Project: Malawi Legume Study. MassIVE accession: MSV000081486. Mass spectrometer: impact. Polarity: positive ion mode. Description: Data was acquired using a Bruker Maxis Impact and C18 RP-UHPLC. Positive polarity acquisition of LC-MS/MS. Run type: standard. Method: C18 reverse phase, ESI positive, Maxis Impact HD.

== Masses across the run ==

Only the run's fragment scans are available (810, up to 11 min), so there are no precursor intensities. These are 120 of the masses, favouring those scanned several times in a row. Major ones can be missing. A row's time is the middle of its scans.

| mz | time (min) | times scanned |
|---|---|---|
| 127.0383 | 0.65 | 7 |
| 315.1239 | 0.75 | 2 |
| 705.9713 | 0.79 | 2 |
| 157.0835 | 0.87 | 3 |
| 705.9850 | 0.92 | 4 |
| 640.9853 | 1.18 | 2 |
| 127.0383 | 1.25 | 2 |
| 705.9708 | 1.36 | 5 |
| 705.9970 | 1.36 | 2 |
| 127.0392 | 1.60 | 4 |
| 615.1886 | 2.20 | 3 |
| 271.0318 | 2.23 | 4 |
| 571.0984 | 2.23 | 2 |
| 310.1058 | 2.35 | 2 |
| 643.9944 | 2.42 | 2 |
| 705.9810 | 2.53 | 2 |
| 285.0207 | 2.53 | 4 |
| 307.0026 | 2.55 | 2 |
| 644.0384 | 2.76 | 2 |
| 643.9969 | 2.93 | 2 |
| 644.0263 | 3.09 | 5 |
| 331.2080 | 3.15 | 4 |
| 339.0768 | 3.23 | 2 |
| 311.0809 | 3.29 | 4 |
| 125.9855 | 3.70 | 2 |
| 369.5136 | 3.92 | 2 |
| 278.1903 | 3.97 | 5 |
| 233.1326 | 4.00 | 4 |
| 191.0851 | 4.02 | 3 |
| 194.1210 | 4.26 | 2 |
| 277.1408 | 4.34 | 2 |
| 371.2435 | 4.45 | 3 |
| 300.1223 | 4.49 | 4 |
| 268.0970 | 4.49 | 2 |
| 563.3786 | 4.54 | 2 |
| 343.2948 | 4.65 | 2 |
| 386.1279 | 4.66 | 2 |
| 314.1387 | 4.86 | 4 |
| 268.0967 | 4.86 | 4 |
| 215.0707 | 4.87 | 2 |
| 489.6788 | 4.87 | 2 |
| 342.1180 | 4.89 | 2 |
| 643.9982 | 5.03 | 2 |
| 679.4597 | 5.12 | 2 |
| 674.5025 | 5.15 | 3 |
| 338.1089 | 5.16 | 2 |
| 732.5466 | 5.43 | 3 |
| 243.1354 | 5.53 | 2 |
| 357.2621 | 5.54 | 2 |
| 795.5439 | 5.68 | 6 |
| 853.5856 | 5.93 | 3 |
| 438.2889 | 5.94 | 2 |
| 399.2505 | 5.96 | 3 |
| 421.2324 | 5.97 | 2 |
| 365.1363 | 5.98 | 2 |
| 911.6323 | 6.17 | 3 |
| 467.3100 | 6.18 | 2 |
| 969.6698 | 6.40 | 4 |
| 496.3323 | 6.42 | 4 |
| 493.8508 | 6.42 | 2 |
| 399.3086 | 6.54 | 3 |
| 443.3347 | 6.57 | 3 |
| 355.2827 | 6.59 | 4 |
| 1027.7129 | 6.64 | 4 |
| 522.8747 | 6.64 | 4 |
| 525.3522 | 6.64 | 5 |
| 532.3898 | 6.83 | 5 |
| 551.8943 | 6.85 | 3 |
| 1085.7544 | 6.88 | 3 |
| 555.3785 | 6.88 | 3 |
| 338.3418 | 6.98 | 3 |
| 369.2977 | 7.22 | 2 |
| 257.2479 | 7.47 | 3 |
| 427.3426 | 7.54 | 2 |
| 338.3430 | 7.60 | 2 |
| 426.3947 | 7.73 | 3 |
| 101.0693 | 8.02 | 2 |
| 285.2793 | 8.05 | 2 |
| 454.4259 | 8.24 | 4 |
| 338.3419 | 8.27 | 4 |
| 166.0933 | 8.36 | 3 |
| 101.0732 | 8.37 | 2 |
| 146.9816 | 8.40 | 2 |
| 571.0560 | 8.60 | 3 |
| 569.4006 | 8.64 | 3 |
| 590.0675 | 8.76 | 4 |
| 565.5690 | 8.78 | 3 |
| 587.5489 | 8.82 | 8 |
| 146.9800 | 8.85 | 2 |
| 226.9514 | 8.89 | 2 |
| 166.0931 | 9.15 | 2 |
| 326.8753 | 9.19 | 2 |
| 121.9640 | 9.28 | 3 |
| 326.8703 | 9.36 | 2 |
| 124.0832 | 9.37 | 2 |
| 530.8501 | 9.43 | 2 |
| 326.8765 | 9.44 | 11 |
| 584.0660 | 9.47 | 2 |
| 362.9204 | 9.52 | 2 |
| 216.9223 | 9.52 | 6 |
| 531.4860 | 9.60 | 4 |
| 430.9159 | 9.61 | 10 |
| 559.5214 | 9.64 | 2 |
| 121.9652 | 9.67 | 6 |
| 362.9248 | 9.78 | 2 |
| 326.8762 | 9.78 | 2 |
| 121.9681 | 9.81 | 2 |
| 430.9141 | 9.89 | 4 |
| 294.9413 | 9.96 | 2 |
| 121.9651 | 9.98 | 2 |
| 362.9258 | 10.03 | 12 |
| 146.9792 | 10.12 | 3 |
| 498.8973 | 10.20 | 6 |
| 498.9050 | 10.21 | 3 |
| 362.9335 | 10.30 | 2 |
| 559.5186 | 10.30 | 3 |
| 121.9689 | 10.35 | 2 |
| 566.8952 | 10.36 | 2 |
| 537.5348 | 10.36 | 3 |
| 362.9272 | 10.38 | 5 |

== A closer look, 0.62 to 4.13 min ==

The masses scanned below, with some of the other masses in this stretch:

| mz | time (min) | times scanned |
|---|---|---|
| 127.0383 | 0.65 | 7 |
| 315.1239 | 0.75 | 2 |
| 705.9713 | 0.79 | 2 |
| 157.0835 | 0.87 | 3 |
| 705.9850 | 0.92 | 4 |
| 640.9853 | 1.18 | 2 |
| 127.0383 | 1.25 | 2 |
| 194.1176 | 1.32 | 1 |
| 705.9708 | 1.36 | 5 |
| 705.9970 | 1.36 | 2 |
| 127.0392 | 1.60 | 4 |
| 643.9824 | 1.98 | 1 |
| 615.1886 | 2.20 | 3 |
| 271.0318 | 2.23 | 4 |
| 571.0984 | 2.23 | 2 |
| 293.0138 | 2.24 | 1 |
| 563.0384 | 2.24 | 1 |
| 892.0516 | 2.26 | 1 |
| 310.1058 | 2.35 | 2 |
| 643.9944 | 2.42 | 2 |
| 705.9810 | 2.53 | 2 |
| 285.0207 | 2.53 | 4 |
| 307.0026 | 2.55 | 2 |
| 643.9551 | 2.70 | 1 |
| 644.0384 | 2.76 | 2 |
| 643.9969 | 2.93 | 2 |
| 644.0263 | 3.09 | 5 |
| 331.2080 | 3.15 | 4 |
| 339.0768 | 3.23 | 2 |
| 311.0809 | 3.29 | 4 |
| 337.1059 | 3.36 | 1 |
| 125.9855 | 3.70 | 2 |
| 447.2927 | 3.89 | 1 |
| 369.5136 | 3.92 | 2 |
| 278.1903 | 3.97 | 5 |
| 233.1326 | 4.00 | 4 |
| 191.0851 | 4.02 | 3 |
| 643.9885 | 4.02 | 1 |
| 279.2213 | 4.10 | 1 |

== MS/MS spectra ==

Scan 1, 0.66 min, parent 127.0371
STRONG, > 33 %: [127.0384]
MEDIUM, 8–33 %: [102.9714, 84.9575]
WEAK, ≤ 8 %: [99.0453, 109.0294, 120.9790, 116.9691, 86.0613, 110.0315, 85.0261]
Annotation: Likely inorganic or metal-containing ion.

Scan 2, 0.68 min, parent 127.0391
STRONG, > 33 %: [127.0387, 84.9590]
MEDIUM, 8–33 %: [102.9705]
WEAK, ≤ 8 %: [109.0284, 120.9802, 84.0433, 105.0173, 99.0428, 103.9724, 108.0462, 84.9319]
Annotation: Likely inorganic or metal-containing ion.

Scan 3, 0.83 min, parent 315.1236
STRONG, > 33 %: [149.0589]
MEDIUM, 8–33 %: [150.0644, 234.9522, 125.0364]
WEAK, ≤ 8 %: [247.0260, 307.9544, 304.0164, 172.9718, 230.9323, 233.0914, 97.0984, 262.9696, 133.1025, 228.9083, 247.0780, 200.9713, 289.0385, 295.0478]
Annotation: Tentative composition C18H19O5+.
Fragment ions:
- 133.1025 = C10H13+
- 149.0589 = C9H9O2+

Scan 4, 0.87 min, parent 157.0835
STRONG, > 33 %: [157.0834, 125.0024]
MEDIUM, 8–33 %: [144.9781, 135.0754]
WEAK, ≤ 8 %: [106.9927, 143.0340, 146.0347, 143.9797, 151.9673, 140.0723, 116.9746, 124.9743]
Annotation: Tentative composition C6H14NaO3+. The call may need more than this one scan.

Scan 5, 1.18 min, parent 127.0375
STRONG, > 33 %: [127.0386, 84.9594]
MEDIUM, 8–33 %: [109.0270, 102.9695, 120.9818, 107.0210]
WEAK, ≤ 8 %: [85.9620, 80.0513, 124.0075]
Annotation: Likely inorganic or metal-containing ion.

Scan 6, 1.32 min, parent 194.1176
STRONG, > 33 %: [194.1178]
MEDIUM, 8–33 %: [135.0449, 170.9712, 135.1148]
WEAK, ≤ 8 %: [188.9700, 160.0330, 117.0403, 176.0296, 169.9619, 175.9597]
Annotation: Tentative composition C11H16NO2+.

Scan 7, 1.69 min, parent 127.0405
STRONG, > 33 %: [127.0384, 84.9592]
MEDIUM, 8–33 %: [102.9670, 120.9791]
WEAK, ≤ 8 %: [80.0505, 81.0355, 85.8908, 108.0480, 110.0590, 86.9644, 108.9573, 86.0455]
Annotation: Likely inorganic or metal-containing ion.

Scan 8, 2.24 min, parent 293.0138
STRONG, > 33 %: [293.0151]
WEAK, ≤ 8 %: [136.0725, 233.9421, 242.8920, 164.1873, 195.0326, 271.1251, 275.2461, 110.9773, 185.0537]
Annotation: Tentative composition C9H10N4NaO2S2+. This scan alone may not settle the call.

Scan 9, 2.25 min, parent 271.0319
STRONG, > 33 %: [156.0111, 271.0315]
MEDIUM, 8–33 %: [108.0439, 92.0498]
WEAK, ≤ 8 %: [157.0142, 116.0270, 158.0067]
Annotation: Neutral formula C9H10N4O2S2 ([M+H]+); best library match sulfamethizole, SMILES Cc1nnc(NS(=O)(=O)c2ccc(N)cc2)s1. Regioisomers cannot be ruled out by MS2. (Benzenoids > Benzene and substituted derivatives).
Fragment ions:
- 92.0498 = C6H6N+
- 108.0439 = C6H6NO+
- 116.0270 = C3H6N3S+
- 156.0111 = C6H6NO2S+
- 271.0315 = precursor

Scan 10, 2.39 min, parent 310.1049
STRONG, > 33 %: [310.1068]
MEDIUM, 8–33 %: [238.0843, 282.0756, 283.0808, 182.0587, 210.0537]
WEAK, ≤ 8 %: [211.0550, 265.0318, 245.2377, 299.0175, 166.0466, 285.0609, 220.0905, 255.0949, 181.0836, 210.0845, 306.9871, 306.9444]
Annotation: Tentative composition C18H16NO4+. This scan alone may not settle the call.

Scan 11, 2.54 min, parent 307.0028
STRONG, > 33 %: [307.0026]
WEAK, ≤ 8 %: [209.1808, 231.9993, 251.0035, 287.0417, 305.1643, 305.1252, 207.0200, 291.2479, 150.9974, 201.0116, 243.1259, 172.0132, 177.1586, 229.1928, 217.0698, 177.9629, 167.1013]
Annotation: Composition C10H9ClN4NaO2S+; not identified further. Another ion of the same compound would help confirm this.

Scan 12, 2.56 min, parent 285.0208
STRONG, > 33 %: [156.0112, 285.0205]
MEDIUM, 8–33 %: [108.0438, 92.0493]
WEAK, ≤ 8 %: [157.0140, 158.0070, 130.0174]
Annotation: [M+H]+, C10H9ClN4O2S, c1cc(N)ccc1S(=O)(=O)Nc1ccc(Cl)nn1, Sulfachloropyridazine [level 2] Alternative with the same formula: Sulfaclozine (Nc1ccc(S(=O)(=O)Nc2cncc(Cl)n2)cc1). Class: Benzenoids > Benzene and substituted derivatives.
Fragment ions:
- 92.0493 = C6H6N+
- 108.0438 = C6H6NO+
- 130.0174 = C4H5ClN3+
- 156.0112 = C6H6NO2S+
- 285.0205 = precursor

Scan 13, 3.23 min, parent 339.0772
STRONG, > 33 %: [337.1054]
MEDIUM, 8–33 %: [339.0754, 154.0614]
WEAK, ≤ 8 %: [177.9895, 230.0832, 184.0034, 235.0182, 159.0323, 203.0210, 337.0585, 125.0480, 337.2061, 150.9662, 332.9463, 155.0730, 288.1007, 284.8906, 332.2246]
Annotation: C13H15N4O5S+; most likely C13H14N4O5S as [M+H]+. No structure assigned. Some main peaks are unassigned, so the spectrum may be mixed.

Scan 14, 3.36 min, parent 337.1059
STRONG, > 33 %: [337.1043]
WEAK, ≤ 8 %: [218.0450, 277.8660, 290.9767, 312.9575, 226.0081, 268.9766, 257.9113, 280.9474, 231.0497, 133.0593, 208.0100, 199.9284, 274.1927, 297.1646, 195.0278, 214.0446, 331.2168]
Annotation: Composition C18H18NaO5+; not identified further. Another ion of the same compound would help confirm this.

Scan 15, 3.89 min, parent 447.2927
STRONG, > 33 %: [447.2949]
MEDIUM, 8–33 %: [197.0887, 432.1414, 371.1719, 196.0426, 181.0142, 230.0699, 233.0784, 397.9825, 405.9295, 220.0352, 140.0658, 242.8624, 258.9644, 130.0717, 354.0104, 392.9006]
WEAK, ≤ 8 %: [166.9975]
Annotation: Tentative composition C21H44NaO8+. Another ion of the same compound would help confirm this.

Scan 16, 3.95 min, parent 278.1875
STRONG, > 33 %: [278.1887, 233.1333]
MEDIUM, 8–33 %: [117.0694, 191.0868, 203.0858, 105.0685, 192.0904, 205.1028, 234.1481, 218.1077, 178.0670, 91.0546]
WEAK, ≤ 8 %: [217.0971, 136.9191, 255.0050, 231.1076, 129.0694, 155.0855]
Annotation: By mass alone: 155.0855 C12H11+, 91.0546 C7H7+. Often a marker: 91.0546 (benzyl or tropylium); isomers are possible.

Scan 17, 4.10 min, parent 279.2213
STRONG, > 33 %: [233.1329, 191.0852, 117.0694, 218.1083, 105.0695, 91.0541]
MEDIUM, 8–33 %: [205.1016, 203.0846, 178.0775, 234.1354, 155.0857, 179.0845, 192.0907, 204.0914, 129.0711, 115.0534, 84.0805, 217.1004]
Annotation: No confident match or formula.

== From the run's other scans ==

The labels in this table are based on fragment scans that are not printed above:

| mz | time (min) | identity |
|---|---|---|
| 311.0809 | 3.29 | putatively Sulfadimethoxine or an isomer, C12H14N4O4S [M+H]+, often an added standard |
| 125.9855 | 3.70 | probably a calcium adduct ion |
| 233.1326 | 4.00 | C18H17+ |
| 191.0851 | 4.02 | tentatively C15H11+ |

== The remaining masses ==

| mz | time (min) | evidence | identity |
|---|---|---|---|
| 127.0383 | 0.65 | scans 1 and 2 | probably an inorganic or metal-containing ion |
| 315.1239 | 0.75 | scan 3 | tentatively C18H19O5+ |
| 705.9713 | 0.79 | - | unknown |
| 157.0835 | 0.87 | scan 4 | tentatively C6H14NaO3+ |
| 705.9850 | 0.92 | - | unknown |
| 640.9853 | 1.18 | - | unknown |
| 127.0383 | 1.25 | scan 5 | probably an inorganic or metal-containing ion |
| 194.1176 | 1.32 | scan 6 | tentatively C11H16NO2+ |
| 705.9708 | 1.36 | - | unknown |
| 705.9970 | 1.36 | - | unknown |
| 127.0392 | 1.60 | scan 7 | probably an inorganic or metal-containing ion |
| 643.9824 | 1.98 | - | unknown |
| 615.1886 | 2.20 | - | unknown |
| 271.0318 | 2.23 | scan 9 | putatively sulfamethizole, C9H10N4O2S2 [M+H]+, often an added standard |
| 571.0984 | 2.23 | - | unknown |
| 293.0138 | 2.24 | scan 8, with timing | probably [M+Na]+ of the molecule that gives 271.0318 (putatively sulfamethizole), often an added standard |
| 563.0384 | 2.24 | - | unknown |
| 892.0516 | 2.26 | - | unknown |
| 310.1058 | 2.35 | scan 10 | tentatively C18H16NO4+ |
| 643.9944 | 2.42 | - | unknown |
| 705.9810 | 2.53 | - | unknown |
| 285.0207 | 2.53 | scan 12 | putatively Sulfachloropyridazine or an isomer, C10H9ClN4O2S [M+H]+, often an added standard |
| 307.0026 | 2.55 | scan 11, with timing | probably [M+Na]+ of the molecule that gives 285.0207 (putatively Sulfachloropyridazine or an isomer), often an added standard |
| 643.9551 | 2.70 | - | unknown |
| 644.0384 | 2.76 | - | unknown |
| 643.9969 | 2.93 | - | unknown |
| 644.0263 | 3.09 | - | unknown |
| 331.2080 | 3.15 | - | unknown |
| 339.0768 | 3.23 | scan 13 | probably C13H14N4O5S [M+H]+ (the spectrum may be mixed) |
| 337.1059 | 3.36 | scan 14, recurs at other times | probably C18H18NaO5+ (perhaps background, or a peak's tail) |
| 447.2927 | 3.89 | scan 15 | tentatively C21H44NaO8+ |
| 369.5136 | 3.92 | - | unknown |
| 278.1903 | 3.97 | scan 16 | unknown |
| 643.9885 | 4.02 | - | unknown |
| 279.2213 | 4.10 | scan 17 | unknown |

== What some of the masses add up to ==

- At 2.23 min, 2 masses probably come from one molecule, putatively sulfamethizole (C9H10N4O2S2), often an added standard: 271.0318 [M+H]+ and 293.0138 [M+Na]+.
- At 2.53 min, 2 masses probably come from one molecule, putatively Sulfachloropyridazine or an isomer (C10H9ClN4O2S), often an added standard: 285.0207 [M+H]+ and 307.0026 [M+Na]+.